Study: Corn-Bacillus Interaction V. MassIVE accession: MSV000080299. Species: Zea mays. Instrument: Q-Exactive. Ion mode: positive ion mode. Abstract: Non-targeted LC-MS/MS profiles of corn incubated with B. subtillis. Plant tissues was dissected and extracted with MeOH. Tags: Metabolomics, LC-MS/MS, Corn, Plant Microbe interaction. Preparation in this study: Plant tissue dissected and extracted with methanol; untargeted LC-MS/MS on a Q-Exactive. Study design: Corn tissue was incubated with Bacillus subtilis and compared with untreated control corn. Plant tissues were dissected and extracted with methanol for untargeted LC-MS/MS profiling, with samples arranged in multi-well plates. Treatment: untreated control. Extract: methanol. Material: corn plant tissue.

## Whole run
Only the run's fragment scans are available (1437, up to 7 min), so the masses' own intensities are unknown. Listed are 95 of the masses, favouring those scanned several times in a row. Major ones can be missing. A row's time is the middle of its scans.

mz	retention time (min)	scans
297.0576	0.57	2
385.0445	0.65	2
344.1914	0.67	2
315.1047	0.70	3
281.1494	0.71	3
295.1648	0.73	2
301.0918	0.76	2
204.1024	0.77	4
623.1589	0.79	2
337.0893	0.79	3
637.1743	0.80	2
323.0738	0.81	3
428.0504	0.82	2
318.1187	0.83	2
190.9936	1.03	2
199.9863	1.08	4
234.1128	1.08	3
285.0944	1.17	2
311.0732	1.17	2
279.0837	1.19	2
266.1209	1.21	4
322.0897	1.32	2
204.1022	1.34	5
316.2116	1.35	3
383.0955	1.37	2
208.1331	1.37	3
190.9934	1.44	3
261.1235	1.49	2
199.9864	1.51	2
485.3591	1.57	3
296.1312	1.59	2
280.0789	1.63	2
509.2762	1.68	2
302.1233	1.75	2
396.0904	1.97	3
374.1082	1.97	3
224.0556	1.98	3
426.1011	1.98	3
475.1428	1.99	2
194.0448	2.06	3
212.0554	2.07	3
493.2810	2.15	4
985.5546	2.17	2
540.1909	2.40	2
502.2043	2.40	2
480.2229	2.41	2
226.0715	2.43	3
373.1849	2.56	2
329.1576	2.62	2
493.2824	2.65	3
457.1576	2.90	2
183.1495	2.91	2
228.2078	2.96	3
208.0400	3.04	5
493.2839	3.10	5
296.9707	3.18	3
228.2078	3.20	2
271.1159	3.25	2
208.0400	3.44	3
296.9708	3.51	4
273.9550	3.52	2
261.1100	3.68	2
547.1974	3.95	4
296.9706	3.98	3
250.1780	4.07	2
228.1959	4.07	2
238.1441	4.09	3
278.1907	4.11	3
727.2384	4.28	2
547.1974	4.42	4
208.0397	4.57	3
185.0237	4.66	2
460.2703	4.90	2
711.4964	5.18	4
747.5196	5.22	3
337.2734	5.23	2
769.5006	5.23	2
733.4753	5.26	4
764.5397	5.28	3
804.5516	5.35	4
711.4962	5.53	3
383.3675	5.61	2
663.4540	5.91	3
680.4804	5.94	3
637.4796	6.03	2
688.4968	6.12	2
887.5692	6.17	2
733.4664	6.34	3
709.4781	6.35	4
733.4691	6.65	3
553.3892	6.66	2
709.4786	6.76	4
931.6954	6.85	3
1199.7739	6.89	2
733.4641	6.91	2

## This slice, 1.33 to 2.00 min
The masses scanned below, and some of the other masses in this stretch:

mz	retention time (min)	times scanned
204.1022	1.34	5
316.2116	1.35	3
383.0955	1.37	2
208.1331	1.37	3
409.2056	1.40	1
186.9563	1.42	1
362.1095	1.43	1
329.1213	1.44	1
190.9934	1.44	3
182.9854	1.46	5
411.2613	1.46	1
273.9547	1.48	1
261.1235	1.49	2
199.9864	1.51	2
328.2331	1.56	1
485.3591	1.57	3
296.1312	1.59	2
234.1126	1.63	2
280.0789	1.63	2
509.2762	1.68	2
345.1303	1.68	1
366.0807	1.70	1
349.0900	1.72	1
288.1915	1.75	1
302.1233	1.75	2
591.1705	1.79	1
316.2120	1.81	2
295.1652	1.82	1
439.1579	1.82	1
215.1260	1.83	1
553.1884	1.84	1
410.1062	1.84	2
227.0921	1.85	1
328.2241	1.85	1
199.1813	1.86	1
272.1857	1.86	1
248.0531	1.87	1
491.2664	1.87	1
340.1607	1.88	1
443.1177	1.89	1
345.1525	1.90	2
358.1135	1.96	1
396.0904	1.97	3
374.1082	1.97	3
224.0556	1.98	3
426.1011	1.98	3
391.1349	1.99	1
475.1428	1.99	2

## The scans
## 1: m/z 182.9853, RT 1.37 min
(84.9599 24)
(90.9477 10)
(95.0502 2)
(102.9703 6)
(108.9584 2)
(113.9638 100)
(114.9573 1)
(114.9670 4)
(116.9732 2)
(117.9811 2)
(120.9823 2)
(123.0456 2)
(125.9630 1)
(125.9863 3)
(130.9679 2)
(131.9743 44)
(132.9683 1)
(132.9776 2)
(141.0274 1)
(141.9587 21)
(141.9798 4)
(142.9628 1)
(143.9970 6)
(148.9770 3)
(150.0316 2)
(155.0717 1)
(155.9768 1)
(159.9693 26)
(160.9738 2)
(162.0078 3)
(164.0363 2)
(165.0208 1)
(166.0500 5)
Likely inorganic or metal-containing ion.

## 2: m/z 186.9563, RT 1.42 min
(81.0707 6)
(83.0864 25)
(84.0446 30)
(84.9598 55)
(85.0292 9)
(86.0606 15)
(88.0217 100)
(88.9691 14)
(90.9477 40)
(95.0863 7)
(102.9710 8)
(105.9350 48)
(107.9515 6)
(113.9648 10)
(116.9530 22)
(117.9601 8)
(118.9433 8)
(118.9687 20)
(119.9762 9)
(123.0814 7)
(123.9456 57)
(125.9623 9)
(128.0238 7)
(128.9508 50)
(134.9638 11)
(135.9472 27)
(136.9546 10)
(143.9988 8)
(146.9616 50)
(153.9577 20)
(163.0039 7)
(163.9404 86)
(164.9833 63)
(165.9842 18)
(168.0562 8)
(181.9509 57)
Likely inorganic or metal-containing ion.

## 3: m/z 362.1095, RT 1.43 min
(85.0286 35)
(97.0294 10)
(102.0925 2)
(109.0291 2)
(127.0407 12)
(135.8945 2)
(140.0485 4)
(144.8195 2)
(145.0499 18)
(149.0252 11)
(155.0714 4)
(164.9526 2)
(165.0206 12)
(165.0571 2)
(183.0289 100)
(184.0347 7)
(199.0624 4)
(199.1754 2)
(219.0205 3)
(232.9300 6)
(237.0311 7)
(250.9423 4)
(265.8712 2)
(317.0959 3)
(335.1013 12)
Peaks explained: 183.0289 C8H7O5+, 85.0286 C4H5O2+. C14H20NO10+; most likely C14H16O10 as [M+NH4]+. No structure assigned.

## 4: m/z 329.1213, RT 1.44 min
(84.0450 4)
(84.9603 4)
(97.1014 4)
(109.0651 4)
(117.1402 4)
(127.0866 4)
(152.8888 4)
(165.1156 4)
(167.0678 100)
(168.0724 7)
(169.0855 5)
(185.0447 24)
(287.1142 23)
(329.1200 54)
Assigned product ions: 287.1142 C13H19O7+, 185.0447 C8H9O5+, 167.0678 C7H12NaO3+. C13H22NaO8+; most likely C13H22O8 as [M+Na]+. No structure assigned.

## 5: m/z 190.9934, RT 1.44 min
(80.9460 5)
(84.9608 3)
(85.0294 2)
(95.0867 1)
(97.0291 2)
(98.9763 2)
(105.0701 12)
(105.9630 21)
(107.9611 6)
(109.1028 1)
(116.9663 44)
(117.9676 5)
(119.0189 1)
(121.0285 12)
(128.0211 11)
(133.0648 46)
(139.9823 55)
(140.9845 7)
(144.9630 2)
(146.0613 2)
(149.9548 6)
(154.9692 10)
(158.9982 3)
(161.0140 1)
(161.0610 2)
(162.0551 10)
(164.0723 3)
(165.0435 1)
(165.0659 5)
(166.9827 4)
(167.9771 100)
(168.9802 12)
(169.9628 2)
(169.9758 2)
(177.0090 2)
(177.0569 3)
Likely inorganic or metal-containing ion.

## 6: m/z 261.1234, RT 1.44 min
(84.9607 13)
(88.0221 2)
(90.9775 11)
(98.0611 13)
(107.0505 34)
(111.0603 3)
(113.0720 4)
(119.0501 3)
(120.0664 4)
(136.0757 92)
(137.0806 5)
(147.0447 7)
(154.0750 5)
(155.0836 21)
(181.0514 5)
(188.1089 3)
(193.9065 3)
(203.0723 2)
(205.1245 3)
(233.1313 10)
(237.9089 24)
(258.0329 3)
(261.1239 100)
Composition C14H17N2O3+; not identified further. This scan alone may not settle the call.

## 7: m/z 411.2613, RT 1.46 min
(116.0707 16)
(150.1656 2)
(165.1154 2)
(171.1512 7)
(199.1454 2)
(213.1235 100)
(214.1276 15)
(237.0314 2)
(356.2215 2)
Fragment formulas: 213.1235 C10H17N2O3+, 116.0707 C5H10NO2+. [M+H]+ of C20H34N4O5; probably CC(C)C(N)C(=O)NC(C(=O)N1CCCC1C(=O)N1CCCC1C(=O)O)C(C)C or a near isomer. Likely class: Polypeptides.

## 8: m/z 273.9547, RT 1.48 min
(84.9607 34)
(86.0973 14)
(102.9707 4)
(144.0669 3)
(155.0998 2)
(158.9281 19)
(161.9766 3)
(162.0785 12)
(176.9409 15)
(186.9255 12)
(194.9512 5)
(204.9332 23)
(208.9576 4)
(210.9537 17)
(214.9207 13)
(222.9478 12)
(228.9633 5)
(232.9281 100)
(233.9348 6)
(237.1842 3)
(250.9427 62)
Likely inorganic or metal-containing ion.

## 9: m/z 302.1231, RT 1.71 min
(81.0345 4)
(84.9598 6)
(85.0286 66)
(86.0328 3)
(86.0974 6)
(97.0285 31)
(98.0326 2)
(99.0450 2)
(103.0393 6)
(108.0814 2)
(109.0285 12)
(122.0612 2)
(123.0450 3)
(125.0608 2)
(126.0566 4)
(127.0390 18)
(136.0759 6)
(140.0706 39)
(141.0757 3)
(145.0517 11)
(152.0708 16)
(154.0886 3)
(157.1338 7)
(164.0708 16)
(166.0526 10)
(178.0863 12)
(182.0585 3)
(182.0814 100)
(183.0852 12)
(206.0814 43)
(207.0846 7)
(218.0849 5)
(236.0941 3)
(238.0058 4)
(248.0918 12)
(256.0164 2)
Assigned product ions: 206.0814 C11H12NO3+, 182.0814 C9H12NO3+, 85.0286 C4H5O2+. C13H20NO7+; most likely C13H19NO7 as [M+H]+. No structure assigned.
Ranked candidates for C13H19NO7 [M+H]+:
- CCC1=C(C)C(=O)N(C2OC(CO)C(O)C(O)C2O)C1=O: 0.35
- none of these: 0.65

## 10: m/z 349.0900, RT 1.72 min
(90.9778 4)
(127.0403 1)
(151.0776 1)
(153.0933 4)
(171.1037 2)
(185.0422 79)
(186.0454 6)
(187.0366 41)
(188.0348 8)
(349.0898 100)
C15H18NaO8+; most likely C15H18O8 as [M+Na]+. No structure assigned.
Ranked candidates for C15H18O8 [M+Na]+:
- O=C(C=Cc1ccccc1O)OC1OC(CO)C(O)C(O)C1O: 0.08
- O=C(O)C=Cc1ccccc1OC1OC(CO)C(O)C(O)C1O: 0.05
- O=C(O)C=Cc1ccc(OC2OC(CO)C(O)C(O)C2O)cc1: 0.05
- Coumaroyl Hexoside, O=C(C=Cc1ccc(O)cc1)OC1OC(CO)C(O)C(O)C1O: 0.05
- none of these: 0.77

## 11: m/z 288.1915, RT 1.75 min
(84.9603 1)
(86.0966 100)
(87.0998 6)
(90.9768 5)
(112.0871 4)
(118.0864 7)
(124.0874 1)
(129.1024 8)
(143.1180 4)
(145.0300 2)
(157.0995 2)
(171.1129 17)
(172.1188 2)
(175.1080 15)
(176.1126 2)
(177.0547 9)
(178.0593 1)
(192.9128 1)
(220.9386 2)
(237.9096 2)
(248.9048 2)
Fragments: 175.1080 C7H15N2O3+, 171.1129 C8H15N2O2+, 86.0966 C5H12N+. [M+H]+ of C13H25N3O4; a weak lead is Ile-Gly-Val, CCC(C)C(N)C(=O)NCC(=O)NC(C(=O)O)C(C)C or something close to it.

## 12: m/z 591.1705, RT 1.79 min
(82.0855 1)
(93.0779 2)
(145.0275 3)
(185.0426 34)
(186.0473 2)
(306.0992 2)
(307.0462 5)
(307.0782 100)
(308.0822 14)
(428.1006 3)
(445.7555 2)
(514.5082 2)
Fragment formulas: 307.0782 C13H16NaO7+, 185.0426 C6H10NaO5+. Composition C26H32NaO14+; not identified further.

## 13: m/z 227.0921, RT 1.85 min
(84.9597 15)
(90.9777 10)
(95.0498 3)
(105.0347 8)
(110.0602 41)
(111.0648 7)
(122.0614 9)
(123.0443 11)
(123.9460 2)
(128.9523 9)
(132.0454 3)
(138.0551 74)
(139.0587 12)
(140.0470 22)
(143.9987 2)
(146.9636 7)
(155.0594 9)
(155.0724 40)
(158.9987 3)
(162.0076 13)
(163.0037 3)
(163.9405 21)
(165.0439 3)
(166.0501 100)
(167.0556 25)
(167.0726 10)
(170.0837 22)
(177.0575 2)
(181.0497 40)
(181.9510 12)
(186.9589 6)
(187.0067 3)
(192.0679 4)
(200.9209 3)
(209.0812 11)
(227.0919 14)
Losses from the precursor: H2O to 209.0812, C2H6O to 181.0497. Assigned ions: 209.0812 C11H13O4+, 181.0497 C9H9O4+, 123.0443 C7H7O2+. Ion formula probably C11H15O5+. Much of the strong signal is not assigned to this ion.

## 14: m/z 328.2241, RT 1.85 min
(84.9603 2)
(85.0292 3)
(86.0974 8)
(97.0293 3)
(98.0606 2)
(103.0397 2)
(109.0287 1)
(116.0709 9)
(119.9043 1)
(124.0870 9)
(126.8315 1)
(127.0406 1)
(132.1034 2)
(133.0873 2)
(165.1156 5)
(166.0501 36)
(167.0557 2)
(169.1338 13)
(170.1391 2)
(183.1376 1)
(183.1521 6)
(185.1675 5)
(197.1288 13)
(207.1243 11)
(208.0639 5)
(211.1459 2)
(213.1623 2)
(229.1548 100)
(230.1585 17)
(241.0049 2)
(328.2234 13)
Assigned product ions: 229.1548 C11H21N2O3+, 166.0501 C8H8NO3+. C16H30N3O4+; most likely C16H29N3O4 as [M+H]+. No structure assigned.
Ranked candidates for C16H29N3O4 [M+H]+:
- CCC(C)C(NC(=O)C1CCCN1C(=O)C(N)C(C)C)C(=O)O: 0.26
- Diprotin B, CC(C)CC(NC(=O)C1CCCN1C(=O)C(N)C(C)C)C(=O)O: 0.24
- none of these: 0.50

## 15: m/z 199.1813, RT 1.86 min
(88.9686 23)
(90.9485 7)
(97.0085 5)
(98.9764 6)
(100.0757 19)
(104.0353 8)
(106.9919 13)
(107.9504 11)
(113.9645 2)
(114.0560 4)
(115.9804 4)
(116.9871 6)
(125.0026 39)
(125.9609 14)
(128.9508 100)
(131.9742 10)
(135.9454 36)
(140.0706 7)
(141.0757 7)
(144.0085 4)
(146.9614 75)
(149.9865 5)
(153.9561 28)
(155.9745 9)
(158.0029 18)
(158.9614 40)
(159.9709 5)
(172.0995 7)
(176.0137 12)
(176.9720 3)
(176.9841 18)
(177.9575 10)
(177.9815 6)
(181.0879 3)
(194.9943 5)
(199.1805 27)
Ion formula probably C11H23N2O+. The call may need more than this one scan. Much of the strong signal is not assigned to this ion.

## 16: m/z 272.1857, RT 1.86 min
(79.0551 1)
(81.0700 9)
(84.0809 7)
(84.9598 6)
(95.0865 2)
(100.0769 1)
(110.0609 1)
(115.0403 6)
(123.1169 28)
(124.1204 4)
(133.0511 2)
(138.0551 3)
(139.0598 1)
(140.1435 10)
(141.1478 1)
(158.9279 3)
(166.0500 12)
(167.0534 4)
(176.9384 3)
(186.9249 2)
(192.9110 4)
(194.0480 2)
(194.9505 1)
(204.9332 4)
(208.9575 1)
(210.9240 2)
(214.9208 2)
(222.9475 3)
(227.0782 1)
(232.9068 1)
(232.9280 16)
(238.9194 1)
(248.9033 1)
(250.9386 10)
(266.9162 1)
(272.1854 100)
Losses from the precursor: C5H8O4 to 140.1435. Peaks explained: 140.1435 C9H18N+, 123.1169 C9H15+, 84.0809 C5H10N+, 81.0700 C6H9+. Ion formula probably C14H26NO4+.

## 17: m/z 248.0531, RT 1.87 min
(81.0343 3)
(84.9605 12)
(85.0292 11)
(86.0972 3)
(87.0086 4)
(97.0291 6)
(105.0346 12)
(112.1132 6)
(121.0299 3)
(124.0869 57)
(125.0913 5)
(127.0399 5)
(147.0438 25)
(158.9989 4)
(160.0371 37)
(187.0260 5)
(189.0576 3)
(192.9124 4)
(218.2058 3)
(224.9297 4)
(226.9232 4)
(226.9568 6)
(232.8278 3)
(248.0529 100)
C10H11NNaO5+; most likely C10H11NO5 as [M+Na]+. No structure assigned. This ion alone may not settle the call.

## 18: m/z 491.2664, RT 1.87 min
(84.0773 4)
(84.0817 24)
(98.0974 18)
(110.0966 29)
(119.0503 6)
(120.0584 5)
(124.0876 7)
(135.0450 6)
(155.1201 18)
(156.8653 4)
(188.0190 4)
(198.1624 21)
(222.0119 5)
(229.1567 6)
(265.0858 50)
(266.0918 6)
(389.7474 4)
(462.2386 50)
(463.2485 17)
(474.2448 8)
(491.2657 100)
Assigned product ions: 462.2386 C27H32N3O4+, 265.0858 C17H13O3+, 110.0966 C7H12N+. C28H35N4O4+; most likely C28H34N4O4 as [M+H]+. No structure assigned.

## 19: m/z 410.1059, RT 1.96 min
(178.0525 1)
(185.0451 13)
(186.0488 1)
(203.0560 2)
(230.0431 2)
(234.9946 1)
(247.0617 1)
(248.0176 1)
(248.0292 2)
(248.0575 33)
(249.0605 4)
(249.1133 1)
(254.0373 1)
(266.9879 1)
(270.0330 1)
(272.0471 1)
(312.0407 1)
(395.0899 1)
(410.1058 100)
Composition C16H21NNaO10+; not identified further. Possibly formed in the source.

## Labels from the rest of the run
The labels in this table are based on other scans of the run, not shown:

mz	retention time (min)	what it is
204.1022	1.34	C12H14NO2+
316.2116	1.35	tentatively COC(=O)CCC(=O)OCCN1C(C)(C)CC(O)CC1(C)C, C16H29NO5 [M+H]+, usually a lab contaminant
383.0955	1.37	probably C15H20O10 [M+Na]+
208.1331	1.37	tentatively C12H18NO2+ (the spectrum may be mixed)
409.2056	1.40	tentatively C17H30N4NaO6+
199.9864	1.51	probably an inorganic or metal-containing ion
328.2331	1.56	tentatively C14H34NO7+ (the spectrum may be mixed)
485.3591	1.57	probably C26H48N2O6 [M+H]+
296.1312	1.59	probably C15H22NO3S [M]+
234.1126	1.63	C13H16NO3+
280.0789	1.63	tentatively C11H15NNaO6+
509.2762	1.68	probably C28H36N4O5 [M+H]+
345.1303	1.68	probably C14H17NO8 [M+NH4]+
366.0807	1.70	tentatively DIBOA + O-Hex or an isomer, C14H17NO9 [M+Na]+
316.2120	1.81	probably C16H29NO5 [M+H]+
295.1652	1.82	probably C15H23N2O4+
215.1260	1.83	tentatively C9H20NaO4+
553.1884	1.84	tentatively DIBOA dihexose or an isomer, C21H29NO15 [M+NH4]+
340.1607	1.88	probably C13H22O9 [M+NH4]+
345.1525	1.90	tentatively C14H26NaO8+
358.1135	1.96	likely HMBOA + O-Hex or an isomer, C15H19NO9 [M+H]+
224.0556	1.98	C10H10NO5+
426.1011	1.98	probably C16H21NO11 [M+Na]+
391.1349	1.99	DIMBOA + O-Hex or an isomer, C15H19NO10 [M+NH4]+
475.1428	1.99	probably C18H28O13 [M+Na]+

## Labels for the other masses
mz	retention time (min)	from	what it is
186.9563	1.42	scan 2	probably an inorganic or metal-containing ion
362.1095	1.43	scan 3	probably C14H16O10 [M+NH4]+
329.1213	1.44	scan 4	probably C13H22O8 [M+Na]+
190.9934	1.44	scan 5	probably an inorganic or metal-containing ion
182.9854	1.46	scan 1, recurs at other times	probably an inorganic or metal-containing ion (perhaps background, or a peak's tail)
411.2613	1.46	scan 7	likely CC(C)C(N)C(=O)NC(C(=O)N1CCCC1C(=O)N1CCCC1C(=O)O)C(C)C or an isomer, C20H34N4O5 [M+H]+
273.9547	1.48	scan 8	probably an inorganic or metal-containing ion
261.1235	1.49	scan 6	probably C14H17N2O3+
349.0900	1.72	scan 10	probably C15H18O8 [M+Na]+
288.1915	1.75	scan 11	tentatively Ile-Gly-Val or an isomer, C13H25N3O4 [M+H]+
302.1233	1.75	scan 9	probably C13H19NO7 [M+H]+
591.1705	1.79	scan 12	C26H32NaO14+
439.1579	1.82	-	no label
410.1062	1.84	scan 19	probably C16H21NNaO10+
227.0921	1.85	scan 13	tentatively C11H15O5+ (the spectrum may be mixed)
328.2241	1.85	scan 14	probably C16H29N3O4 [M+H]+
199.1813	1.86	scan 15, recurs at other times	tentatively C11H23N2O+ (the spectrum may be mixed) (perhaps background, or a peak's tail)
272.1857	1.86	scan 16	tentatively C14H26NO4+
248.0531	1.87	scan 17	probably C10H11NO5 [M+Na]+
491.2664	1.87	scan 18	probably C28H34N4O4 [M+H]+
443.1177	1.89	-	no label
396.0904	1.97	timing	probably [M+Na]+ of the molecule that gives 391.1349 (DIMBOA + O-Hex or an isomer)
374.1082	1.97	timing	probably [M+H]+ of the molecule that gives 391.1349 (DIMBOA + O-Hex or an isomer)

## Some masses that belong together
- At 1.99 min, 3 masses probably come from one molecule, DIMBOA + O-Hex or an isomer (C15H19NO10): 391.1349 [M+NH4]+, 374.1082 [M+H]+ and 396.0904 [M+Na]+.